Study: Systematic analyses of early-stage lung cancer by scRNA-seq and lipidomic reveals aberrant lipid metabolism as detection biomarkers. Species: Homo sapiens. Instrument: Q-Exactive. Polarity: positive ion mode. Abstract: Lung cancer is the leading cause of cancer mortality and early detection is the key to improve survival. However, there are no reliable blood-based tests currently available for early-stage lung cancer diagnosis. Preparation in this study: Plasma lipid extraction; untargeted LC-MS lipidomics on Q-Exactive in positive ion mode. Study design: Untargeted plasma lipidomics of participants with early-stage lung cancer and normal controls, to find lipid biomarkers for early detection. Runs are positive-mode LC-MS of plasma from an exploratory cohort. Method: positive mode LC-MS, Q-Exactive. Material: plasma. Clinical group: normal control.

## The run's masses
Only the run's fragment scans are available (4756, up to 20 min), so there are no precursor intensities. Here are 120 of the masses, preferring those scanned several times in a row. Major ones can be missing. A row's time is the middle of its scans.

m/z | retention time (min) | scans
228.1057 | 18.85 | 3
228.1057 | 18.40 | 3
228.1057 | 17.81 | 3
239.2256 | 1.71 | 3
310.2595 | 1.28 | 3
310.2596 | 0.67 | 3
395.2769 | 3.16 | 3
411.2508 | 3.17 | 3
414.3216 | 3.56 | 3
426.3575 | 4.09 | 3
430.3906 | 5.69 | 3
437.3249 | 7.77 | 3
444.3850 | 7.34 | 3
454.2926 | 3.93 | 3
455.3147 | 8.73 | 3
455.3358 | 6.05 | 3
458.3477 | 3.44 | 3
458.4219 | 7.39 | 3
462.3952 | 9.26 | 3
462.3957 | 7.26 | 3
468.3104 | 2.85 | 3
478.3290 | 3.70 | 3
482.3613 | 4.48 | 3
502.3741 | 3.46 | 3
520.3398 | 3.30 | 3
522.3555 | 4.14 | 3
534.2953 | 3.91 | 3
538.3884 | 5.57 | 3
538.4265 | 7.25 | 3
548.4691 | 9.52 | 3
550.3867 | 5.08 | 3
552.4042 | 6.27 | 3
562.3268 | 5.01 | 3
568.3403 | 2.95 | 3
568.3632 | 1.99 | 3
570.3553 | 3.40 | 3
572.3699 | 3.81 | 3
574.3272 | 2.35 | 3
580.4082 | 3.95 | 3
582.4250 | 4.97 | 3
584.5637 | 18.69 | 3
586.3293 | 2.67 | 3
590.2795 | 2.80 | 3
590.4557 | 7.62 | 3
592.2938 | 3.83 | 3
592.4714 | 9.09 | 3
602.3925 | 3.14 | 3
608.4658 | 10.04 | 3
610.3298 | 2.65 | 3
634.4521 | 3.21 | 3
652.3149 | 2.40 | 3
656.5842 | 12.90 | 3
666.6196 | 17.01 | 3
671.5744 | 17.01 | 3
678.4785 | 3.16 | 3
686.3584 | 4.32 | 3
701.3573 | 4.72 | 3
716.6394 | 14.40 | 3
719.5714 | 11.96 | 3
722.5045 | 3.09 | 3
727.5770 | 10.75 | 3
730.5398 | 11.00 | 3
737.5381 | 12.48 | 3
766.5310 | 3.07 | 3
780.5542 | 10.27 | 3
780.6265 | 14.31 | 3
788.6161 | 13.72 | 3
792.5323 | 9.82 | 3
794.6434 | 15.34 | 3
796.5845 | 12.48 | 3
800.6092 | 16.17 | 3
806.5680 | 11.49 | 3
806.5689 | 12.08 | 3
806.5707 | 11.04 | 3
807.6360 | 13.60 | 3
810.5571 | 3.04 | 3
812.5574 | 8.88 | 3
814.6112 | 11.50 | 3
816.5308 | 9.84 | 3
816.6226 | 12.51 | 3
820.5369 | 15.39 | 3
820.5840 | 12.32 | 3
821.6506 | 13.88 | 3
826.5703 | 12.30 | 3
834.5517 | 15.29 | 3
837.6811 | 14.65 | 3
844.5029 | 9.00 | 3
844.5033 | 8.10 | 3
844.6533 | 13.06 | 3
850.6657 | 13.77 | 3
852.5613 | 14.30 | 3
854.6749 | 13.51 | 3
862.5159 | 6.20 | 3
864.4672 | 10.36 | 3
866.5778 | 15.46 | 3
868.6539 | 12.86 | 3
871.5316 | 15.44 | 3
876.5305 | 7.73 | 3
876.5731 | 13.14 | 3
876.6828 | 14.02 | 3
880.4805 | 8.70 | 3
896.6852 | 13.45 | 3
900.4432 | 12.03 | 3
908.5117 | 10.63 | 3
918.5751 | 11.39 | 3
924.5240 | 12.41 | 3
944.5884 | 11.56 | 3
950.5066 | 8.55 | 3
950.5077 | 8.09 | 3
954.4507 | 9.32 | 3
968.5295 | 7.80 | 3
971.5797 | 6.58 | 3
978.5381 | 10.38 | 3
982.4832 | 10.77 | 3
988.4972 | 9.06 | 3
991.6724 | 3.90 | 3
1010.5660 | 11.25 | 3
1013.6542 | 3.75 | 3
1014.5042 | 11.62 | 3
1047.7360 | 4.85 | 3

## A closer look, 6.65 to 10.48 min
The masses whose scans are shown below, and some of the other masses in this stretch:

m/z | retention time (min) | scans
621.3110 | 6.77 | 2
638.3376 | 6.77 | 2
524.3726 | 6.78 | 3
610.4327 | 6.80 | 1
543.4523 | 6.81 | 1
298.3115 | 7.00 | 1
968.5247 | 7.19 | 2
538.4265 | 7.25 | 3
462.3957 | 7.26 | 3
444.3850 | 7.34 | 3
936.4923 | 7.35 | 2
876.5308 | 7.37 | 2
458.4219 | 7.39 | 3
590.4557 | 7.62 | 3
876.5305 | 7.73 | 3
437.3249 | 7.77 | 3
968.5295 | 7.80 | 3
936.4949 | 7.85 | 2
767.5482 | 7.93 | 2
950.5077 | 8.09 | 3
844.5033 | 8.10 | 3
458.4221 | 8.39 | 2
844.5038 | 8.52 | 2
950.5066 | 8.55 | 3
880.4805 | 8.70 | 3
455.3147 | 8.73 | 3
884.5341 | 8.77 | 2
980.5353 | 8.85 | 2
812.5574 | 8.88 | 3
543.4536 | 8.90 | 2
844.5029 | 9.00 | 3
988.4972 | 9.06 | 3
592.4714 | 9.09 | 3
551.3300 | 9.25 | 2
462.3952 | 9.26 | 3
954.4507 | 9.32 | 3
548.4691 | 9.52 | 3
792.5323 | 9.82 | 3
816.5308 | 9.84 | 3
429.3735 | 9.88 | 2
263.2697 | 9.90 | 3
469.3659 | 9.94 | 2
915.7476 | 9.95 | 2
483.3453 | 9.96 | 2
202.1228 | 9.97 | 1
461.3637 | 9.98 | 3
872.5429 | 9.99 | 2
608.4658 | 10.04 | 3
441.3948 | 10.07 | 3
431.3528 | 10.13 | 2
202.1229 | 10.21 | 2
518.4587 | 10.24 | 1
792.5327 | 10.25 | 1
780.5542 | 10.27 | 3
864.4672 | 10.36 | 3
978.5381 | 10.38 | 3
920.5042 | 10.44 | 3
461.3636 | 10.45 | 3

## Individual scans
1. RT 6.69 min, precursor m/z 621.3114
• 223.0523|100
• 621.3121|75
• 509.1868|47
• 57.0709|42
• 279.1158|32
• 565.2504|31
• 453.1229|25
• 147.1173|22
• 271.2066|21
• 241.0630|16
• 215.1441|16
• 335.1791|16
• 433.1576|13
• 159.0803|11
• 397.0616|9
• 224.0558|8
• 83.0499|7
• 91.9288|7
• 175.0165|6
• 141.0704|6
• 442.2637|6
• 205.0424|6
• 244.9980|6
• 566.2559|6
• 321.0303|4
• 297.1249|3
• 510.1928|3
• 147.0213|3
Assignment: The ion is C33H51O7P2+. Confidence 0.98.
Annotated peaks: 621.3121 C33H51O7P2+ (precursor) | 565.2504 C29H43O7P2+ loss of C4H8 | 509.1868 C25H35O7P2+ | 453.1229 C21H27O7P2+ | 433.1576 C19H31O7P2+ | 397.0616 C17H19O7P2+ | 271.2066 C19H27O+ | 244.9980 C5H11O7P2+ | 241.0630 C11H14O4P+ | 215.1441 C15H19O+ | 175.0165 C6H8O4P+ | 159.0803 C11H11O+ | 147.1173 C11H15+ | 141.0704 C11H9+ | 83.0499 C5H7O+ | 57.0709 C4H9+

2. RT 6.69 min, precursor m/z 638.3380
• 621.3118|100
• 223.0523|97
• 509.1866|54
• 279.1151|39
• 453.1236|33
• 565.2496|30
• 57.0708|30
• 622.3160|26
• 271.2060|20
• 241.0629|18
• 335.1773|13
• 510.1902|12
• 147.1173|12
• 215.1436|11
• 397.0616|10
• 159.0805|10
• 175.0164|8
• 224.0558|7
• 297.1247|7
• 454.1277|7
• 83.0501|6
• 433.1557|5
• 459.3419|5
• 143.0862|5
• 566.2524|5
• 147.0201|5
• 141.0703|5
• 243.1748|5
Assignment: [M+NH4]+ of C33H50O7P2; best candidate, uncertain: CC(C)(C)c1ccc(OP2OCC3(CO2)COP(=O)(Oc2ccc(C(C)(C)C)cc2C(C)(C)C)OC3)c(C(C)(C)C)c1. Confidence 0.55.
Possible structures for C33H50O7P2 [M+NH4]+ (probability): CC(C)(C)c1ccc(OP2OCC3(CO2)COP(=O)(Oc2ccc(C(C)(C)C)cc2C(C)(C)C)OC3)c(C(C)(C)C)c1 (0.55) | other (0.45)
Annotated peaks: 621.3118 C33H51O7P2+ loss of NH3 | 565.2496 C29H43O7P2+ loss of C4H11N | 509.1866 C25H35O7P2+ | 453.1236 C21H27O7P2+ | 433.1557 C19H31O7P2+ | 397.0616 C17H19O7P2+ | 297.1247 C15H22O4P+ | 271.2060 C19H27O+ | 243.1748 C17H23O+ | 241.0629 C11H14O4P+ | 215.1436 C15H19O+ | 175.0164 C6H8O4P+ | 159.0805 C11H11O+ | 147.1173 C11H15+ | 143.0862 C11H11+ | 141.0703 C11H9+ | 83.0501 C5H7O+ | 57.0708 C4H9+

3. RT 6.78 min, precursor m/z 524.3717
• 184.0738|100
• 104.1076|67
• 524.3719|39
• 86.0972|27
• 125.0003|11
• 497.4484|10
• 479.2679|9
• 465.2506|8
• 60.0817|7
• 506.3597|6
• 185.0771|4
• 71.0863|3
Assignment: lysophosphatidylcholine; LPC 18:0; C26H54NO7P; [M+H]+.
Annotated peaks: 524.3719 C26H55NO7P+ (precursor) | 506.3597 C26H53NO6P+ loss of H2O | 125.0003 C2H6O4P+ | 104.1076 C5H14NO+ | 86.0972 C5H12N+ | 60.0817 C3H10N+

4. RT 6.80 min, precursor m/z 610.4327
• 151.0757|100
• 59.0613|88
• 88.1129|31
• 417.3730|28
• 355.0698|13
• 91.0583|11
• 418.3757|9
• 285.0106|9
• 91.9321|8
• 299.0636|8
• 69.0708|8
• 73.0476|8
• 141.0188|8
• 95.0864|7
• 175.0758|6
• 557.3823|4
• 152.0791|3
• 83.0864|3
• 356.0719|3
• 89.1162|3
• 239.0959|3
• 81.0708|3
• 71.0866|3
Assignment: The ion is C34H60NO8+. Confidence 0.99.
Annotated peaks: 417.3730 C28H49O2+ | 175.0758 C11H11O2+ | 151.0757 C9H11O2+ | 141.0188 C6H5O4+ | 95.0864 C7H11+ | 69.0708 C5H9+

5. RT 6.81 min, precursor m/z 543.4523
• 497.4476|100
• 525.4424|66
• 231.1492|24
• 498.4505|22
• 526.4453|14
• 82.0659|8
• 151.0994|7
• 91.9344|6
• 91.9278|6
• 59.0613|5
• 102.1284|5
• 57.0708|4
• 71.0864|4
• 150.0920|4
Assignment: Ion C34H59N2O3+; neutral C34H58N2O3, RDBE 7; structure open.
Annotated peaks: 525.4424 C34H57N2O2+ loss of H2O | 497.4476 C33H57N2O+ loss of CH2O2 | 231.1492 C14H19N2O+ | 150.0920 C9H12NO+ | 102.1284 C6H16N+ | 82.0659 C5H8N+ | 71.0864 C5H11+ | 59.0613 C2H7N2+ | 57.0708 C4H9+

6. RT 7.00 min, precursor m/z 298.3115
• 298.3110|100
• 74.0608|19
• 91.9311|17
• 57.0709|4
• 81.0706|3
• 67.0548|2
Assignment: The ion is C19H40NO+. Confidence 0.96.
Annotated peaks: 298.3110 C19H40NO+ (precursor) | 81.0706 C6H9+ | 74.0608 C3H8NO+ | 67.0548 C5H7+ | 57.0709 C4H9+

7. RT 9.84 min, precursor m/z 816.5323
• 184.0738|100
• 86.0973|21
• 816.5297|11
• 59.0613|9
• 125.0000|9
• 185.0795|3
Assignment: Small ions: 86.0973 C5H12N+, 59.0613 C2H7N2+.

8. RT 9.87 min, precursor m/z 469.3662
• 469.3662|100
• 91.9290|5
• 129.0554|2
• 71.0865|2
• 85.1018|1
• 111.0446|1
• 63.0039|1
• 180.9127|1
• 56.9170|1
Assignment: Small ions: 85.1018 C6H13+, 71.0865 C5H11+.

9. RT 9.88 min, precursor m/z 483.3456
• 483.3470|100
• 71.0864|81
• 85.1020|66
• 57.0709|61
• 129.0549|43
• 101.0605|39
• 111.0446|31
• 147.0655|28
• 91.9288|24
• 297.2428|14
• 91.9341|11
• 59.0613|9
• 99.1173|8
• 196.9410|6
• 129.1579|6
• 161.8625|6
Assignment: [M+Na]+ of C29H48O4; a weak lead is 2-O-(8-methylnonyl) 1-O-undecyl benzene-1,2-dicarboxylate, CCCCCCCCCCCOC(=O)c1ccccc1C(=O)OCCCCCCCC(C)C or something close to it. Another ion of the same compound would help confirm this. Confidence 0.50.
Annotated peaks: 483.3470 C29H48NaO4+ (precursor) | 147.0655 C6H11O4+ | 129.0549 C6H9O3+ | 111.0446 C6H7O2+ | 101.0605 C5H9O2+ | 99.1173 C7H15+ | 85.1020 C6H13+ | 71.0864 C5H11+ | 57.0709 C4H9+

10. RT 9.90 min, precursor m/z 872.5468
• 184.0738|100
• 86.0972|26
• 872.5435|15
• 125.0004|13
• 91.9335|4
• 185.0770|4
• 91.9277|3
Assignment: Best ion formula, uncertain: C47H80NNaO10P+. Another ion of the same compound would help confirm this. Confidence 0.72.
Annotated peaks: 872.5435 C47H80NNaO10P+ (precursor) | 86.0972 C5H12N+

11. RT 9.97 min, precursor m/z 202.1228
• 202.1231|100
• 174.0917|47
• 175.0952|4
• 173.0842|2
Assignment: [M+H]+ of C13H15NO; best candidate, uncertain: 6-ethoxy-2,4-dimethylquinoline, CCOc1ccc2nc(C)cc(C)c2c1. Confidence 0.66.
Possible structures for C13H15NO [M+H]+ (probability): 6-ethoxy-2,4-dimethylquinoline, CCOc1ccc2nc(C)cc(C)c2c1 (0.66) | other (0.34)
Annotated peaks: 202.1231 C13H16NO+ (precursor) | 174.0917 C11H12NO+ loss of C2H4

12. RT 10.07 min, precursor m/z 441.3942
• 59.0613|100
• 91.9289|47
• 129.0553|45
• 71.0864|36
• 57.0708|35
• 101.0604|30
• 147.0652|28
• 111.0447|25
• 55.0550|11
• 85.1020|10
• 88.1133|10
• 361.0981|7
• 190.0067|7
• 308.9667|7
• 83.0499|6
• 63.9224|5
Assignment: C27H53O4+; most likely C27H52O4 as [M+H]+. No structure assigned. Confidence 0.88. Class: Fatty Acyls.
Possible structures for C27H52O4 [M+H]+ (probability): CCCCCCCCCCCCCOC(=O)CCCCC(=O)OCCCCCCCC (in silico) (0.14) | other (0.86)
Annotated peaks: 147.0652 C6H11O4+ | 129.0553 C6H9O3+ | 111.0447 C6H7O2+ | 101.0604 C5H9O2+ | 85.1020 C6H13+ | 83.0499 C5H7O+ | 71.0864 C5H11+ | 57.0708 C4H9+ | 55.0550 C4H7+

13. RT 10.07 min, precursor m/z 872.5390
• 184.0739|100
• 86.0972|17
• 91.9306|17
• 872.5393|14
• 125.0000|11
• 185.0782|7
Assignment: Best ion formula, uncertain: C47H80NNaO10P+. Another ion of the same compound would help confirm this. Confidence 0.75.
Annotated peaks: 872.5393 C47H80NNaO10P+ (precursor) | 86.0972 C5H12N+

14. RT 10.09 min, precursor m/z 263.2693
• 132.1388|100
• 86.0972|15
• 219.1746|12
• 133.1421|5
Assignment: Best ion formula, uncertain: C14H35N2O2+. Confidence 0.78.
Annotated peaks: 132.1388 C7H18NO+ | 86.0972 C5H12N+

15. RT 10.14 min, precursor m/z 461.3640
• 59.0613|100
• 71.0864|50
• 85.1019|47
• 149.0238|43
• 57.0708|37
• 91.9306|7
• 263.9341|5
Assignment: The ion is C29H49O4+. Confidence 1.00. Class: Benzene and substituted derivatives.
Annotated peaks: 149.0238 C8H5O3+ | 85.1019 C6H13+ | 71.0864 C5H11+ | 57.0708 C4H9+

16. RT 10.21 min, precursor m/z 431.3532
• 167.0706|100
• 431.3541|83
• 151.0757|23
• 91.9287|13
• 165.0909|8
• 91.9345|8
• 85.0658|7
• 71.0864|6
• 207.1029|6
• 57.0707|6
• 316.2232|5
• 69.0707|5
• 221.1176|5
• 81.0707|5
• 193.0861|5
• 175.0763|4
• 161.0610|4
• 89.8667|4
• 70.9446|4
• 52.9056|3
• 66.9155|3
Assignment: Best ion formula, uncertain: C28H47O3+. A better scan would help confirm this. Confidence 0.72.
Annotated peaks: 431.3541 C28H47O3+ (precursor) | 221.1176 C13H17O3+ | 207.1029 C12H15O3+ | 193.0861 C11H13O3+ | 175.0763 C11H11O2+ | 167.0706 C9H11O3+ | 165.0909 C10H13O2+ | 161.0610 C10H9O2+ | 151.0757 C9H11O2+ | 85.0658 C5H9O+ | 81.0707 C6H9+ | 71.0864 C5H11+ | 69.0707 C5H9+ | 57.0707 C4H9+

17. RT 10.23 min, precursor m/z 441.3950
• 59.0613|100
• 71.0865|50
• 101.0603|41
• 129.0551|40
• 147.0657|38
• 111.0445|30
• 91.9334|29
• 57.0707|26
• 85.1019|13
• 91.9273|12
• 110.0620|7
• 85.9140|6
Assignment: C27H53O4+; most likely C27H52O4 as [M+H]+. No structure assigned. Confidence 0.88. Class: Fatty Acyls.
Possible structures for C27H52O4 [M+H]+ (probability): CCCCCCCCCCCCCOC(=O)CCCCC(=O)OCCCCCCCC (in silico) (0.14) | other (0.86)
Annotated peaks: 147.0657 C6H11O4+ | 129.0551 C6H9O3+ | 111.0445 C6H7O2+ | 101.0603 C5H9O2+ | 85.1019 C6H13+ | 71.0865 C5H11+ | 57.0707 C4H9+

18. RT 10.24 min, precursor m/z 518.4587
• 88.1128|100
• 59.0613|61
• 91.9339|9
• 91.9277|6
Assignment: Small ions: 88.1128 C5H14N+, 59.0613 C2H7N2+.

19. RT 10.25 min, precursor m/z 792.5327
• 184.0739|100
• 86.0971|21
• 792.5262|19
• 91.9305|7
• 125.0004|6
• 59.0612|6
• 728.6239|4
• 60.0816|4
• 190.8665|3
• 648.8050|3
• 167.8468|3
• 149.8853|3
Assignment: Small ions: 86.0971 C5H12N+, 59.0612 C2H7N2+.

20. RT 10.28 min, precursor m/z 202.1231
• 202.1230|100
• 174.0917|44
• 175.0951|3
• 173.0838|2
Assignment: [M+H]+ of C13H15NO; best candidate, uncertain: 6-ethoxy-2,4-dimethylquinoline, CCOc1ccc2nc(C)cc(C)c2c1. Confidence 0.66.
Possible structures for C13H15NO [M+H]+ (probability): 6-ethoxy-2,4-dimethylquinoline, CCOc1ccc2nc(C)cc(C)c2c1 (0.66) | other (0.34)
Annotated peaks: 202.1230 C13H16NO+ (precursor) | 174.0917 C11H12NO+ loss of C2H4

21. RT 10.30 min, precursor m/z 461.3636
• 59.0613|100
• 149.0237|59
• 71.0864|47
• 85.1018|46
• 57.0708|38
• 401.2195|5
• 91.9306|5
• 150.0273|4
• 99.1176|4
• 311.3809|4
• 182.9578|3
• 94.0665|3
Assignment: The ion is C29H49O4+. Confidence 1.00.
Annotated peaks: 149.0237 C8H5O3+ | 99.1176 C7H15+ | 85.1018 C6H13+ | 71.0864 C5H11+ | 57.0708 C4H9+

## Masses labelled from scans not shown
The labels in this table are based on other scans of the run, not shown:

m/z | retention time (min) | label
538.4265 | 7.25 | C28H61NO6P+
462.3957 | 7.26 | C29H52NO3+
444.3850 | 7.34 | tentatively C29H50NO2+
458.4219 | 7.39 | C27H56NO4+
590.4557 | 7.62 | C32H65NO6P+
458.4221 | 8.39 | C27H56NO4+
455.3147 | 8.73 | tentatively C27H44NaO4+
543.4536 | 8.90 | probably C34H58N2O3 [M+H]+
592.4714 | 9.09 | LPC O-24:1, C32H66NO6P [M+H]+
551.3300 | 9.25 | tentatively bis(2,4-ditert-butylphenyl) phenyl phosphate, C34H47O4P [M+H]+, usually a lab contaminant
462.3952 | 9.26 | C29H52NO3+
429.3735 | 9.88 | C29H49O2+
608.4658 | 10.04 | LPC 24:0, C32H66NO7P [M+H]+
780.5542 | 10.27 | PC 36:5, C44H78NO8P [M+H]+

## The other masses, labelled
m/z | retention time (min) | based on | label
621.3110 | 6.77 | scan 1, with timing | probably [M+H]+ of the molecule that gives 638.3376 (C33H50O7P2), usually a lab contaminant
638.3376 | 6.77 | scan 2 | tentatively CC(C)(C)c1ccc(OP2OCC3(CO2)COP(=O)(Oc2ccc(C(C)(C)C)cc2C(C)(C)C)OC3)c(C(C)(C)C)c1, C33H50O7P2 [M+NH4]+, usually a lab contaminant
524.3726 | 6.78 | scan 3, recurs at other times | LPC 18:0, C26H54NO7P [M+H]+ (perhaps background, or a peak's tail)
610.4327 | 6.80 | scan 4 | C34H60NO8+
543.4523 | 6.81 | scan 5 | C34H59N2O3+
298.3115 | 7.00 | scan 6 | C19H40NO+
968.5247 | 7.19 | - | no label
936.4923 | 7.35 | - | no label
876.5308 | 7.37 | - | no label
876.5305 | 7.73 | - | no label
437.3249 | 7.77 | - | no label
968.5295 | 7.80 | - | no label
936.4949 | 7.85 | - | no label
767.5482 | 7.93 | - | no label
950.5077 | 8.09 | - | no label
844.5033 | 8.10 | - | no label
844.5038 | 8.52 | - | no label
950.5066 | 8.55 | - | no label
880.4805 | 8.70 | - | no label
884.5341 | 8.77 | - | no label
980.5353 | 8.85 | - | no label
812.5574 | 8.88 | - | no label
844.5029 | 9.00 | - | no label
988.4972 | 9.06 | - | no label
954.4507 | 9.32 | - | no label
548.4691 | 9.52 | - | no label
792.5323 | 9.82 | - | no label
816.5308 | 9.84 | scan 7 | no label
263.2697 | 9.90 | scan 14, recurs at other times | tentatively C14H35N2O2+ (perhaps background, or a peak's tail)
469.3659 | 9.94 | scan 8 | no label
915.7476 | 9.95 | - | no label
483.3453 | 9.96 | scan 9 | tentatively 2-O-(8-methylnonyl) 1-O-undecyl benzene-1,2-dicarboxylate or an isomer, C29H48O4 [M+Na]+, usually a lab contaminant
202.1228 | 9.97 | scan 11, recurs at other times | tentatively 6-ethoxy-2,4-dimethylquinoline, C13H15NO [M+H]+ (perhaps background, or a peak's tail)
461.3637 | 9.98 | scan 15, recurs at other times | C29H49O4+ (perhaps background, or a peak's tail)
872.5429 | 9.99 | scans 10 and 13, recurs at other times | tentatively C47H80NNaO10P+ (perhaps background, or a peak's tail)
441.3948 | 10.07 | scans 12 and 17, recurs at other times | probably C27H52O4 [M+H]+ (perhaps background, or a peak's tail)
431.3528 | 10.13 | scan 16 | tentatively C28H47O3+
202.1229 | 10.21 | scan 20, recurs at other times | tentatively 6-ethoxy-2,4-dimethylquinoline, C13H15NO [M+H]+ (perhaps background, or a peak's tail)
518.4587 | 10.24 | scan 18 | no label
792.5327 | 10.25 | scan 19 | no label
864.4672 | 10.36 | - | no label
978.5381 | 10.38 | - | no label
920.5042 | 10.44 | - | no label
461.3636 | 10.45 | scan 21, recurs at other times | C29H49O4+ (perhaps background, or a peak's tail)

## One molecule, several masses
- At 6.77 min, 2 masses probably come from one molecule, tentatively CC(C)(C)c1ccc(OP2OCC3(CO2)COP(=O)(Oc2ccc(C(C)(C)C)cc2C(C)(C)C)OC3)c(C(C)(C)C)c1 (C33H50O7P2), usually a lab contaminant: 638.3376 [M+NH4]+ and 621.3110 [M+H]+.